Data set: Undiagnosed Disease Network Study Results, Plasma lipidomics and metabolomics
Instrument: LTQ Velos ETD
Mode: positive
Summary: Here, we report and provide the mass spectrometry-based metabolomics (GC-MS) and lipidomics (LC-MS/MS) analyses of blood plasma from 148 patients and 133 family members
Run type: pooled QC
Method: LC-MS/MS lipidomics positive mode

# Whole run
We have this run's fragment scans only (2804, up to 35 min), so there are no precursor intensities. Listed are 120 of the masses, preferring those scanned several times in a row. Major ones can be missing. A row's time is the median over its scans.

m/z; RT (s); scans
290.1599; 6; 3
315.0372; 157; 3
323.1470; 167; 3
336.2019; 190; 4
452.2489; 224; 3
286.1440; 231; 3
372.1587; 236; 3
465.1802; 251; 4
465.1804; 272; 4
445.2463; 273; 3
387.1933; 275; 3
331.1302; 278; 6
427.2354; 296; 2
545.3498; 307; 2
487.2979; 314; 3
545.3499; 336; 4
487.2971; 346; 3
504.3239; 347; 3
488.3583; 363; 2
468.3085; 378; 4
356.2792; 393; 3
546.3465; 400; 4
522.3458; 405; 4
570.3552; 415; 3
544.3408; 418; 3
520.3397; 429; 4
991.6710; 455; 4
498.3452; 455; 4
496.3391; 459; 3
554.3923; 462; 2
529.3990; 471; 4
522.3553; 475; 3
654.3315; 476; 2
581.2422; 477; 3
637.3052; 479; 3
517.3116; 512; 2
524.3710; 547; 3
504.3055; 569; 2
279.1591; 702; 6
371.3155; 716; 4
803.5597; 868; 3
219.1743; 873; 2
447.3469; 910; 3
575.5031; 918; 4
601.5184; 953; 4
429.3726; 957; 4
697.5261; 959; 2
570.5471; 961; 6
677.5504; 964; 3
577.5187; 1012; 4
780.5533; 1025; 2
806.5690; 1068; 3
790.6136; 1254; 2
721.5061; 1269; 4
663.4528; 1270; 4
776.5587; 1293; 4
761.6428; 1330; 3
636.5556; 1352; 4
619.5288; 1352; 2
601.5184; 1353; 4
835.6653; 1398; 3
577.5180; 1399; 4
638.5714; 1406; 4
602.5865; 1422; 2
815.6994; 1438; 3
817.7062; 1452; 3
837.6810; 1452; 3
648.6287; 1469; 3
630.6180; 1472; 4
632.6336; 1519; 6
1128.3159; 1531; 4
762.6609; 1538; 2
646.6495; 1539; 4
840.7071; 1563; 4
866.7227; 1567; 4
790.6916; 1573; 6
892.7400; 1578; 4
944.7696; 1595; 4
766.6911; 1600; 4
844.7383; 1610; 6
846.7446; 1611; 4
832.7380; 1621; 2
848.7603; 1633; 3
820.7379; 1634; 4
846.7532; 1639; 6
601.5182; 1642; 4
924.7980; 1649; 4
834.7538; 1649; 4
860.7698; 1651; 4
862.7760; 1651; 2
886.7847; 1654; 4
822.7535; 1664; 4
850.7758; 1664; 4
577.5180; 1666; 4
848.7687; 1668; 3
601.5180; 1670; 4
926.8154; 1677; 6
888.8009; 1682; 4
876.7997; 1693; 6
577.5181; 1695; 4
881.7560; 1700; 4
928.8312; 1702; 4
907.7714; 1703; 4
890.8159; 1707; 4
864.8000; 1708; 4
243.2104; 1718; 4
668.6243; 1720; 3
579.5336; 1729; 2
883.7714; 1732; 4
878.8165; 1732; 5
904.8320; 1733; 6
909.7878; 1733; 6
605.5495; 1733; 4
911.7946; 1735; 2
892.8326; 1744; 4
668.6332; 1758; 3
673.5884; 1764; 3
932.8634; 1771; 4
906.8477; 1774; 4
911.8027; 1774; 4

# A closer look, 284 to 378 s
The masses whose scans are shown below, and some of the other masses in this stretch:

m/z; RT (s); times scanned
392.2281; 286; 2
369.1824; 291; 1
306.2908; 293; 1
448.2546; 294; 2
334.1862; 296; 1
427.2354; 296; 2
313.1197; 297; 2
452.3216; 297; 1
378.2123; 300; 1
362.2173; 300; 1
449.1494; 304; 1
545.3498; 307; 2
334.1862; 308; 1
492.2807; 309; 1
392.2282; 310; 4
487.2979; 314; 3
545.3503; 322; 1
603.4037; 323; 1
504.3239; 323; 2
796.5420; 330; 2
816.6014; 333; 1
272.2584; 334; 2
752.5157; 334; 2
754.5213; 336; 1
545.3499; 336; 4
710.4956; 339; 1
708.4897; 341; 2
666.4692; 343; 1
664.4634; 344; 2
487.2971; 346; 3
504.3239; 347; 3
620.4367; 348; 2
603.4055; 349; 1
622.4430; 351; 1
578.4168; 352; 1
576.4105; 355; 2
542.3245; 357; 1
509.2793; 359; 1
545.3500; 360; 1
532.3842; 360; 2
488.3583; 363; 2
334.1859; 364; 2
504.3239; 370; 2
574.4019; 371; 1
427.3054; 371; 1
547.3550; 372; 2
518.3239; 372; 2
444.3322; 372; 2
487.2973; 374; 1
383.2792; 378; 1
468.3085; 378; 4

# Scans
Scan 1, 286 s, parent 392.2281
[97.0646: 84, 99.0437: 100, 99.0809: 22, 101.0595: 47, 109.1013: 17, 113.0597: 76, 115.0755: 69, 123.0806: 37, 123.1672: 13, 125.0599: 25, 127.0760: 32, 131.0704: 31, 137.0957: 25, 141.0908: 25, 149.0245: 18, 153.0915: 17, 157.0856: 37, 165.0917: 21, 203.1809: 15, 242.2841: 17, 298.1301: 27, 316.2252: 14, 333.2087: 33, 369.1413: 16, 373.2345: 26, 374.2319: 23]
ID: Best ion formula, uncertain: C18H34NO8+. Confidence 0.64.
Peaks:
  m/z 165.0917 C10H13O2+
  m/z 157.0856 C8H13O3+
  m/z 153.0915 C9H13O2+
  m/z 141.0908 C8H13O2+
  m/z 137.0957 C9H13O+
  m/z 131.0704 C6H11O3+
  m/z 127.0760 C7H11O2+
  m/z 125.0599 C7H9O2+
  m/z 123.0806 C8H11O+
  m/z 115.0755 C6H11O2+
  m/z 113.0597 C6H9O2+
  m/z 109.1013 C8H13+
  m/z 101.0595 C5H9O2+
  m/z 99.0809 C6H11O+
  m/z 99.0437 C5H7O2+
  m/z 97.0646 C6H9O+

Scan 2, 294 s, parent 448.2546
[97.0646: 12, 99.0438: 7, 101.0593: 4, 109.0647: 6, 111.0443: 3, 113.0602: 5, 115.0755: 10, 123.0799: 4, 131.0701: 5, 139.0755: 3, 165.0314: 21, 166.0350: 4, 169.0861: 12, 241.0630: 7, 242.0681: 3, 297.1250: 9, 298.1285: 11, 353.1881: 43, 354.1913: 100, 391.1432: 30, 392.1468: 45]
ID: By mass alone: 115.0755 C6H11O2+, 113.0602 C6H9O2+, 109.0647 C7H9O+. Formula: undetermined. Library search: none.

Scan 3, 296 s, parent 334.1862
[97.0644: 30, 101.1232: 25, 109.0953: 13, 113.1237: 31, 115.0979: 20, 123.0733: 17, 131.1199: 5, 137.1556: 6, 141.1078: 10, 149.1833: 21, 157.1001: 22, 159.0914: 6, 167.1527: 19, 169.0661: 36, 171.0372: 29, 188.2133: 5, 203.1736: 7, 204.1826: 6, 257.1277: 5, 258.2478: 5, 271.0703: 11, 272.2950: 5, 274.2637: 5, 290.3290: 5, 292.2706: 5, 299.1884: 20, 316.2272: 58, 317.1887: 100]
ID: Composition C15H28NO7+; not identified further. A better scan would help confirm this. Some main peaks are unassigned, so the spectrum may be mixed.

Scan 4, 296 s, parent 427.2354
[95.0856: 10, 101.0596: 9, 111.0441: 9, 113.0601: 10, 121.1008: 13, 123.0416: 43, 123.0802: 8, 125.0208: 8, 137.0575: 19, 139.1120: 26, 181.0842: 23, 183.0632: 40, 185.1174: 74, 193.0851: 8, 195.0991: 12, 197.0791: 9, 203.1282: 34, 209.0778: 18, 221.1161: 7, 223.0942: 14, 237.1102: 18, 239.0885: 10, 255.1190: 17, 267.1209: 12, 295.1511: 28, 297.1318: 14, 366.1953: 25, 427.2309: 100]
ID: By mass alone: 139.1120 C9H15O+, 121.1008 C9H13+, 113.0601 C6H9O2+, 111.0441 C6H7O2+, 101.0596 C5H9O2+, 95.0856 C7H11+. Formula: undetermined. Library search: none.

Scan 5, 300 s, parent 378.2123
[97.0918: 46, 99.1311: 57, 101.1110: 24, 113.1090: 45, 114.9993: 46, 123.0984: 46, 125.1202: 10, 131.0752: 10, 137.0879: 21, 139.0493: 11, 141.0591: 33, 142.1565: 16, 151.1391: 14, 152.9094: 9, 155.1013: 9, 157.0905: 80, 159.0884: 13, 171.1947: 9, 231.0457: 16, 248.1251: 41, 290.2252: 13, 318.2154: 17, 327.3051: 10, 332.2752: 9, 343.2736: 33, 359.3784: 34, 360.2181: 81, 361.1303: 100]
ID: Best ion formula, uncertain: C17H32NO8+. A better scan would help confirm this. Some main peaks are unassigned, so the spectrum may be mixed.

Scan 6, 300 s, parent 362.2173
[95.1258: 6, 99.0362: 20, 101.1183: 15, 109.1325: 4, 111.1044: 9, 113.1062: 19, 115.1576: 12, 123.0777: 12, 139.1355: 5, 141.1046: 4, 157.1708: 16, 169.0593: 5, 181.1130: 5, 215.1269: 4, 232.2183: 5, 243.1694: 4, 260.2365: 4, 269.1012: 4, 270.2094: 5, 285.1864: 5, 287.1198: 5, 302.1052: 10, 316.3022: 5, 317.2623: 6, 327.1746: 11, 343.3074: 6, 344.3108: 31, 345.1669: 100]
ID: Composition C17H32NO7+; not identified further. A better scan would help confirm this. Some main peaks are unassigned, so the spectrum may be mixed.

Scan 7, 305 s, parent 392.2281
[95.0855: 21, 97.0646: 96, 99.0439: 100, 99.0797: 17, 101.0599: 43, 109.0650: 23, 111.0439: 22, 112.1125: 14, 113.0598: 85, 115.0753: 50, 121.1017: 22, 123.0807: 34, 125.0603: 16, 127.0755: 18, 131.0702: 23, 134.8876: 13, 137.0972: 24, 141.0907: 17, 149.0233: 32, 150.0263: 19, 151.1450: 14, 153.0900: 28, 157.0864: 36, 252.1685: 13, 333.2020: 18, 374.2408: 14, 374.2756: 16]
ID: Best ion formula, uncertain: C18H34NO8+. Confidence 0.64.
Peaks:
  m/z 157.0864 C8H13O3+
  m/z 149.0233 C8H5O3+
  m/z 141.0907 C8H13O2+
  m/z 131.0702 C6H11O3+
  m/z 127.0755 C7H11O2+
  m/z 125.0603 C7H9O2+
  m/z 123.0807 C8H11O+
  m/z 121.1017 C9H13+
  m/z 115.0753 C6H11O2+
  m/z 113.0598 C6H9O2+
  m/z 111.0439 C6H7O2+
  m/z 109.0650 C7H9O+
  m/z 101.0599 C5H9O2+
  m/z 99.0797 C6H11O+
  m/z 99.0439 C5H7O2+
  m/z 97.0646 C6H9O+
  m/z 95.0855 C7H11+

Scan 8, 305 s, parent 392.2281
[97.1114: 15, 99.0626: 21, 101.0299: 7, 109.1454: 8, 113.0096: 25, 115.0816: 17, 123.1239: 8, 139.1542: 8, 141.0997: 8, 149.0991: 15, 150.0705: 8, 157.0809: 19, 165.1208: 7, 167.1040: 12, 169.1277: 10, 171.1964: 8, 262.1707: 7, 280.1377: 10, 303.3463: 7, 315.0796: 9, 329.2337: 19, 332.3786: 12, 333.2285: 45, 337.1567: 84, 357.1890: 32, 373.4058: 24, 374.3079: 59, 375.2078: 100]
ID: Best ion formula, uncertain: C18H34NO8+. A better scan would help confirm this. Some main peaks are unassigned, so the spectrum may be mixed.

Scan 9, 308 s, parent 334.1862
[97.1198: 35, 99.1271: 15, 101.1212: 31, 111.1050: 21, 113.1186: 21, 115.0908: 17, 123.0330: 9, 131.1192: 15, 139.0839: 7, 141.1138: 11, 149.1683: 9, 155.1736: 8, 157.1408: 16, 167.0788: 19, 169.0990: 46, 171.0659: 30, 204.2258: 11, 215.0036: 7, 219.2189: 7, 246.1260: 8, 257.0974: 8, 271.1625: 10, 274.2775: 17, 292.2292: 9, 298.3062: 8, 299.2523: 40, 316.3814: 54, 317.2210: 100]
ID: Composition C15H28NO7+; not identified further. A better scan would help confirm this. Some main peaks are unassigned, so the spectrum may be mixed.

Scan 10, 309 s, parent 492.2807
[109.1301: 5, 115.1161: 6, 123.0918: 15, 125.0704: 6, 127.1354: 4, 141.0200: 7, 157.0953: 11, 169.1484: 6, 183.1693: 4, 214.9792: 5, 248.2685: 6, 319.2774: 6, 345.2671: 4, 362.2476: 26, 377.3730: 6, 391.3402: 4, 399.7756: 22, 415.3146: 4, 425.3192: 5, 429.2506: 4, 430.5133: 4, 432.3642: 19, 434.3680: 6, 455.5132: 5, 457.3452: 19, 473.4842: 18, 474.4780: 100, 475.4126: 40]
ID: Composition C23H42NO10+; not identified further. A better scan would help confirm this. Some main peaks are unassigned, so the spectrum may be mixed.

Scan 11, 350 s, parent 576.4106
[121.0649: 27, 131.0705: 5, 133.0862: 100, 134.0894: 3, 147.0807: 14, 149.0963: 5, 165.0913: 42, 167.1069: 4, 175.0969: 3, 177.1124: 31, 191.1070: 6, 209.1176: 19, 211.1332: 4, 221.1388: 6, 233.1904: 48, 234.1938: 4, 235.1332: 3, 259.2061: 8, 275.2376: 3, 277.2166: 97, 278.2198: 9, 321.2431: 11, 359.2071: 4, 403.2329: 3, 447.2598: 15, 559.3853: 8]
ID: [M+NH4]+ of C30H54O9; best candidate, uncertain: Anapoe-X-114, CC(C)(C)CC(C)(C)c1ccc(OCCOCCOCCOCCOCCOCCOCCOCCO)cc1. Confidence 0.61. Likely class: Benzene and substituted derivatives.
Peaks:
  m/z 559.3853 C30H55O9+
  m/z 447.2598 C22H39O9+
  m/z 277.2166 C18H29O2+
  m/z 259.2061 C18H27O+
  m/z 233.1904 C16H25O+
  m/z 221.1388 C10H21O5+
  m/z 209.1176 C12H17O3+
  m/z 191.1070 C12H15O2+
  m/z 177.1124 C8H17O4+
  m/z 167.1069 C10H15O2+
  m/z 165.0913 C10H13O2+
  m/z 149.0963 C10H13O+
  m/z 147.0807 C10H11O+
  m/z 133.0862 C6H13O3+
  m/z 131.0705 C6H11O3+
  m/z 121.0649 C8H9O+
Possible structures for C30H54O9 [M+NH4]+ (probability):
  61% Anapoe-X-114, CC(C)(C)CC(C)(C)c1ccc(OCCOCCOCCOCCOCCOCCOCCOCCO)cc1
  39% something else

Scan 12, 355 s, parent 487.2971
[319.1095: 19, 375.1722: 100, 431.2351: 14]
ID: [M+H]+ of C29H43O4P; best candidate, uncertain: CC(C)(C)c1cc2c(c(C(C)(C)C)c1)OP(=O)(O)Oc1c(cc(C(C)(C)C)cc1C(C)(C)C)C2. Confidence 0.54. Likely class: Organic phosphoric acids and derivatives.
Peaks:
  m/z 431.2351 C25H36O4P+
  m/z 375.1722 C21H28O4P+
  m/z 319.1095 C17H20O4P+
Possible structures for C29H43O4P [M+H]+ (probability):
  54% CC(C)(C)c1cc2c(c(C(C)(C)C)c1)OP(=O)(O)Oc1c(cc(C(C)(C)C)cc1C(C)(C)C)C2
  4% CC(C)(C)c1ccc2c(C(C)(C)C)c1Cc1c(C(C)(C)C)ccc(c1C(C)(C)C)OP(=O)(O)O2
  4% COP1(=O)Oc2c(cc(C(C)(C)C)cc2C(C)(C)C)-c2cc(C(C)(C)C)cc(C(C)(C)C)c2O1
  4% CC(C)(C)c1cc2c(c(C(C)(C)C)c1)Cc1c(cc(C(C)(C)C)cc1C(C)(C)C)OP(=O)(O)O2
  34% something else

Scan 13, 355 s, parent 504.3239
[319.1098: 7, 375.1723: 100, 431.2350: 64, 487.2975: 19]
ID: Appears at about the same time as scan 12, and together they fit one molecule, C29H43O4P, as [M+H]+ there and [M+NH4]+ here. The ion is then C29H47NO4P+.
Peaks:
  m/z 487.2975 C29H44O4P+
  m/z 431.2350 C25H36O4P+
  m/z 375.1723 C21H28O4P+
  m/z 319.1098 C17H20O4P+
Possible structures for C29H43O4P [M+NH4]+ (probability):
  47% CC(C)(C)c1cc2c(c(C(C)(C)C)c1)OP(=O)(O)Oc1c(cc(C(C)(C)C)cc1C(C)(C)C)C2
  53% something else

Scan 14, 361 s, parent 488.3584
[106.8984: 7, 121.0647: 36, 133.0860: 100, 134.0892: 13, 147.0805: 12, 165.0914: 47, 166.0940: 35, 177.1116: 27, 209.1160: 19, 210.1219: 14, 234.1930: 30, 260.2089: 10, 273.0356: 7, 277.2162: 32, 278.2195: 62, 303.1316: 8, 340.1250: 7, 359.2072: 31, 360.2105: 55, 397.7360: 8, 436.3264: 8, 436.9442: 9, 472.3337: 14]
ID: [M+NH4]+ of C26H46O7; best candidate, uncertain: CC(C)(C)CC(C)(C)c1ccc(OCCOCCOCCOCCOCCOCCO)cc1.

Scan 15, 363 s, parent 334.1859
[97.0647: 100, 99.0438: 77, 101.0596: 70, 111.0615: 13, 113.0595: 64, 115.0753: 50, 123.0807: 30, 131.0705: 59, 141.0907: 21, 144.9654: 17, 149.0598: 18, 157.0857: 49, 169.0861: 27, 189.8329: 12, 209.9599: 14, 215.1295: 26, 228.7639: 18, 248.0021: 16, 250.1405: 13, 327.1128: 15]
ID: C15H28NO7+; most likely C15H24O7 as [M+NH4]+. No structure assigned. A better scan would help confirm this. Confidence 0.75.
Peaks:
  m/z 169.0861 C9H13O3+
  m/z 157.0857 C8H13O3+
  m/z 149.0598 C9H9O2+
  m/z 141.0907 C8H13O2+
  m/z 131.0705 C6H11O3+
  m/z 123.0807 C8H11O+
  m/z 115.0753 C6H11O2+
  m/z 113.0595 C6H9O2+
  m/z 101.0596 C5H9O2+
  m/z 99.0438 C5H7O2+
  m/z 97.0647 C6H9O+

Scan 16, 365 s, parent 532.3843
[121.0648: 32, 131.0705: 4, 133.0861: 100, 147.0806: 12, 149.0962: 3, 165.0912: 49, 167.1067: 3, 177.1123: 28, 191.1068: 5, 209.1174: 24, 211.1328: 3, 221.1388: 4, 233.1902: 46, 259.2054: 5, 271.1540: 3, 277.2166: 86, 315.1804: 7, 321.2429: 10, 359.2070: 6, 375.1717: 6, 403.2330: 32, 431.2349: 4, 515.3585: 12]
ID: [M+NH4]+ of C28H50O8, probably CC(C)(C)CC(C)(C)c1ccc(OCCOCCOCCOCCOCCOCCOCCO)cc1. Confidence 0.73. Likely class: Benzene and substituted derivatives.
Peaks:
  m/z 515.3585 C28H51O8+
  m/z 403.2330 C20H35O8+ (*c1ccc(OCCOCCOCCOCCOCCOCCOCCO)cc1)
  m/z 359.2070 C18H31O7+
  m/z 315.1804 C16H27O6+
  m/z 277.2166 C18H29O2+ (*CCOCCOc1ccc(C(C)(C)CC(C)(C)C)cc1)
  m/z 259.2054 C18H27O+
  m/z 233.1902 C16H25O+ (*CCOc1ccc(C(C)(C)CC(C)(C)C)cc1)
  m/z 209.1174 C12H17O3+
  m/z 191.1068 C12H15O2+
  m/z 165.0912 C10H13O2+
  m/z 147.0806 C10H11O+
  m/z 121.0648 C8H9O+
Possible structures for C28H50O8 [M+NH4]+ (probability):
  73% CC(C)(C)CC(C)(C)c1ccc(OCCOCCOCCOCCOCCOCCOCCO)cc1
  27% something else

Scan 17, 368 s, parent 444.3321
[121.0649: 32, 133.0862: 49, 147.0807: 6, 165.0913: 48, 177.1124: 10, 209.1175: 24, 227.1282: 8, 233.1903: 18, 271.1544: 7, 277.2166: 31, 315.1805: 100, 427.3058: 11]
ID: [M+NH4]+ of C24H42O6, probably CC(C)(C)CC(C)(C)c1ccc(OCCOCCOCCOCCOCCO)cc1. Confidence 0.71. Likely class: Benzene and substituted derivatives.
Peaks:
  m/z 427.3058 C24H43O6+
  m/z 315.1805 C16H27O6+ (*c1ccc(OCCOCCOCCOCCOCCO)cc1)
  m/z 271.1544 C14H23O5+
  m/z 233.1903 C16H25O+ (*CCOc1ccc(C(C)(C)CC(C)(C)C)cc1)
  m/z 227.1282 C12H19O4+
  m/z 209.1175 C12H17O3+
  m/z 165.0913 C10H13O2+
  m/z 147.0807 C10H11O+
  m/z 121.0649 C8H9O+
Possible structures for C24H42O6 [M+NH4]+ (probability):
  71% CC(C)(C)CC(C)(C)c1ccc(OCCOCCOCCOCCOCCO)cc1
  4% CCCCCC(C)(C)c1ccc(OCCOCCOCCOCCOCCO)cc1
  25% something else

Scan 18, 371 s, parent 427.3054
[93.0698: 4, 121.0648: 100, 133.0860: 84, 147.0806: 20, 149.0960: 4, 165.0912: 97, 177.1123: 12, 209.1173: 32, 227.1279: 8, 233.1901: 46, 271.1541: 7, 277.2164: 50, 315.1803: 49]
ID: Elutes with scan 17, and the two masses fit one molecule, C24H42O6, as [M+NH4]+ there and [M+H]+ here. [M+H]+ of C24H42O6; best candidate, uncertain: CC(C)(C)CC(C)(C)c1ccc(OCCOCCOCCOCCOCCO)cc1. Confidence 0.69. Likely class: Benzene and substituted derivatives.
Peaks:
  m/z 315.1803 C16H27O6+
  m/z 277.2164 C18H29O2+
  m/z 271.1541 C14H23O5+
  m/z 233.1901 C16H25O+
  m/z 227.1279 C12H19O4+
  m/z 209.1173 C12H17O3+
  m/z 165.0912 C10H13O2+
  m/z 149.0960 C10H13O+
  m/z 147.0806 C10H11O+
  m/z 121.0648 C8H9O+
Possible structures for C24H42O6 [M+H]+ (probability):
  69% CC(C)(C)CC(C)(C)c1ccc(OCCOCCOCCOCCOCCO)cc1
  4% CCCCCC(C)(C)c1ccc(OCCOCCOCCOCCOCCO)cc1
  27% something else

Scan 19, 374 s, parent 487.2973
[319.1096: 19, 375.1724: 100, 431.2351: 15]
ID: [M+H]+ of C29H43O4P; best candidate, uncertain: CC(C)(C)c1cc2c(c(C(C)(C)C)c1)OP(=O)(O)Oc1c(cc(C(C)(C)C)cc1C(C)(C)C)C2. Confidence 0.54. Likely class: Organic phosphoric acids and derivatives.
Peaks:
  m/z 431.2351 C25H36O4P+
  m/z 375.1724 C21H28O4P+
  m/z 319.1096 C17H20O4P+
Possible structures for C29H43O4P [M+H]+ (probability):
  54% CC(C)(C)c1cc2c(c(C(C)(C)C)c1)OP(=O)(O)Oc1c(cc(C(C)(C)C)cc1C(C)(C)C)C2
  4% CC(C)(C)c1ccc2c(C(C)(C)C)c1Cc1c(C(C)(C)C)ccc(c1C(C)(C)C)OP(=O)(O)O2
  4% COP1(=O)Oc2c(cc(C(C)(C)C)cc2C(C)(C)C)-c2cc(C(C)(C)C)cc(C(C)(C)C)c2O1
  4% CC(C)(C)c1cc2c(c(C(C)(C)C)c1)Cc1c(cc(C(C)(C)C)cc1C(C)(C)C)OP(=O)(O)O2
  34% something else

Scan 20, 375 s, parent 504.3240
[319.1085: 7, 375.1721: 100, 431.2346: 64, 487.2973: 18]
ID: Elutes with scan 19, and together they fit one molecule, C29H43O4P, as [M+H]+ there and [M+NH4]+ here. The ion is then C29H47NO4P+.
Peaks:
  m/z 487.2973 C29H44O4P+
  m/z 431.2346 C25H36O4P+
  m/z 375.1721 C21H28O4P+
  m/z 319.1085 C17H20O4P+
Possible structures for C29H43O4P [M+NH4]+ (probability):
  47% CC(C)(C)c1cc2c(c(C(C)(C)C)c1)OP(=O)(O)Oc1c(cc(C(C)(C)C)cc1C(C)(C)C)C2
  53% something else

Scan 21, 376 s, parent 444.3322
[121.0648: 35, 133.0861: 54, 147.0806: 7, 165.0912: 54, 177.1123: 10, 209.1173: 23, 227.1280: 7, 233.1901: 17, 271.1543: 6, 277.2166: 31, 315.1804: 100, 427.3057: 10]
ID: [M+NH4]+ of C24H42O6, probably CC(C)(C)CC(C)(C)c1ccc(OCCOCCOCCOCCOCCO)cc1. Confidence 0.71. Likely class: Benzene and substituted derivatives.
Peaks:
  m/z 427.3057 C24H43O6+
  m/z 315.1804 C16H27O6+ (*c1ccc(OCCOCCOCCOCCOCCO)cc1)
  m/z 271.1543 C14H23O5+
  m/z 233.1901 C16H25O+ (*CCOc1ccc(C(C)(C)CC(C)(C)C)cc1)
  m/z 227.1280 C12H19O4+
  m/z 209.1173 C12H17O3+
  m/z 165.0912 C10H13O2+
  m/z 147.0806 C10H11O+
  m/z 121.0648 C8H9O+
Possible structures for C24H42O6 [M+NH4]+ (probability):
  71% CC(C)(C)CC(C)(C)c1ccc(OCCOCCOCCOCCOCCO)cc1
  4% CCCCCC(C)(C)c1ccc(OCCOCCOCCOCCOCCO)cc1
  25% something else

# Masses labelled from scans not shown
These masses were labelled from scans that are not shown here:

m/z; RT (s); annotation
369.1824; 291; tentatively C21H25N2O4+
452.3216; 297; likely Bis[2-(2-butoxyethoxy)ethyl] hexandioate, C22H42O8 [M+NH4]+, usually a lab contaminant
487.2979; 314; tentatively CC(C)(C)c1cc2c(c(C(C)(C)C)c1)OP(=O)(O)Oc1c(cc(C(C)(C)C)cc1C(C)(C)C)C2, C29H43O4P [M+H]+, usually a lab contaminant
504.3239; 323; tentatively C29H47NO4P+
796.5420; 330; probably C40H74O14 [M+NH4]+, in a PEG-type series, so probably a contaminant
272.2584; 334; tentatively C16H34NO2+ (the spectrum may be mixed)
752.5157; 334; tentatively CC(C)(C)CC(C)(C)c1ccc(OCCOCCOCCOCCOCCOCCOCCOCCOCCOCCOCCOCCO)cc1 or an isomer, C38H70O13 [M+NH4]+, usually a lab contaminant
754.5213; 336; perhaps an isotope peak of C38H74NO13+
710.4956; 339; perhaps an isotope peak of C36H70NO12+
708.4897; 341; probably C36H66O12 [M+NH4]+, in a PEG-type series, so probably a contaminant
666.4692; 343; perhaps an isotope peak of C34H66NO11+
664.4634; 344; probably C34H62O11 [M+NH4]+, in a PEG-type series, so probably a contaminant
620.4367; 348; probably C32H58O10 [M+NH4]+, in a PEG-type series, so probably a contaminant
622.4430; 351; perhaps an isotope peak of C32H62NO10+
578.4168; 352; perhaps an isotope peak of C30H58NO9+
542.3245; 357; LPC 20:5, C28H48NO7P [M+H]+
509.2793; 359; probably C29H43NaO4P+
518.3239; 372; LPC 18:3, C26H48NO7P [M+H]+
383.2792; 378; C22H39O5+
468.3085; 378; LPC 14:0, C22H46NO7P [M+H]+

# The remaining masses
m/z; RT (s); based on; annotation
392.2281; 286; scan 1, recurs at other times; tentatively C18H34NO8+ (perhaps background, or a peak's tail)
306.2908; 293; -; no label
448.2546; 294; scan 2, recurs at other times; no label (perhaps background, or a peak's tail)
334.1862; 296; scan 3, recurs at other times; probably C15H28NO7+ (the spectrum may be mixed) (perhaps background, or a peak's tail)
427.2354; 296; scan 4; no label
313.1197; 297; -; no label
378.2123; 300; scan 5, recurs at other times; tentatively C17H32NO8+ (the spectrum may be mixed) (perhaps background, or a peak's tail)
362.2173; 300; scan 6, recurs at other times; probably C17H32NO7+ (the spectrum may be mixed) (perhaps background, or a peak's tail)
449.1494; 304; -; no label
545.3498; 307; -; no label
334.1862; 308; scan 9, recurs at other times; probably C15H28NO7+ (the spectrum may be mixed) (perhaps background, or a peak's tail)
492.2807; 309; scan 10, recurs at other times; probably C23H42NO10+ (the spectrum may be mixed) (perhaps background, or a peak's tail)
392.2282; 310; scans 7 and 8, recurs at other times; tentatively C18H34NO8+ (perhaps background, or a peak's tail)
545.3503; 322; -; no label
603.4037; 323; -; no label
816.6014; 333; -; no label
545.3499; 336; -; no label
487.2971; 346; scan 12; tentatively CC(C)(C)c1cc2c(c(C(C)(C)C)c1)OP(=O)(O)Oc1c(cc(C(C)(C)C)cc1C(C)(C)C)C2, C29H43O4P [M+H]+, usually a lab contaminant
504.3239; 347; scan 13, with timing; probably [M+NH4]+ of the molecule that gives 487.2971 (C29H43O4P), usually a lab contaminant
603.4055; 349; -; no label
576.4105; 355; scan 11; tentatively Anapoe-X-114, C30H54O9 [M+NH4]+, usually a lab contaminant
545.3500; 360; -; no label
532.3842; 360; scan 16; likely CC(C)(C)CC(C)(C)c1ccc(OCCOCCOCCOCCOCCOCCOCCO)cc1, C28H50O8 [M+NH4]+, usually a lab contaminant
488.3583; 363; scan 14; tentatively CC(C)(C)CC(C)(C)c1ccc(OCCOCCOCCOCCOCCOCCO)cc1, C26H46O7 [M+NH4]+, usually a lab contaminant
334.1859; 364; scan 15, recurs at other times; probably C15H24O7 [M+NH4]+ (perhaps background, or a peak's tail)
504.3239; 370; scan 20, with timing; probably [M+NH4]+ of the molecule that gives 487.2973 (C29H43O4P), usually a lab contaminant
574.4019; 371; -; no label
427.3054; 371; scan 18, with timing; probably [M+H]+ of the molecule that gives 444.3322 (likely CC(C)(C)CC(C)(C)c1ccc(OCCOCCOCCOCCOCCO)cc1), usually a lab contaminant
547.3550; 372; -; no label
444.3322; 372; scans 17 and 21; likely CC(C)(C)CC(C)(C)c1ccc(OCCOCCOCCOCCOCCO)cc1, C24H42O6 [M+NH4]+, usually a lab contaminant
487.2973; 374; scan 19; tentatively CC(C)(C)c1cc2c(c(C(C)(C)C)c1)OP(=O)(O)Oc1c(cc(C(C)(C)C)cc1C(C)(C)C)C2, C29H43O4P [M+H]+, usually a lab contaminant

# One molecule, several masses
- At 346 s, 2 masses probably come from one molecule, tentatively CC(C)(C)c1cc2c(c(C(C)(C)C)c1)OP(=O)(O)Oc1c(cc(C(C)(C)C)cc1C(C)(C)C)C2 (C29H43O4P), usually a lab contaminant: 487.2971 [M+H]+ and 504.3239 [M+NH4]+.
- At 372 s, 2 masses probably come from one molecule, likely CC(C)(C)CC(C)(C)c1ccc(OCCOCCOCCOCCOCCO)cc1 (C24H42O6), usually a lab contaminant: 444.3322 [M+NH4]+ and 427.3054 [M+H]+.
- At 374 s, 2 masses probably come from one molecule, tentatively CC(C)(C)c1cc2c(c(C(C)(C)C)c1)OP(=O)(O)Oc1c(cc(C(C)(C)C)cc1C(C)(C)C)C2 (C29H43O4P), usually a lab contaminant: 487.2973 [M+H]+ and 504.3239 [M+NH4]+.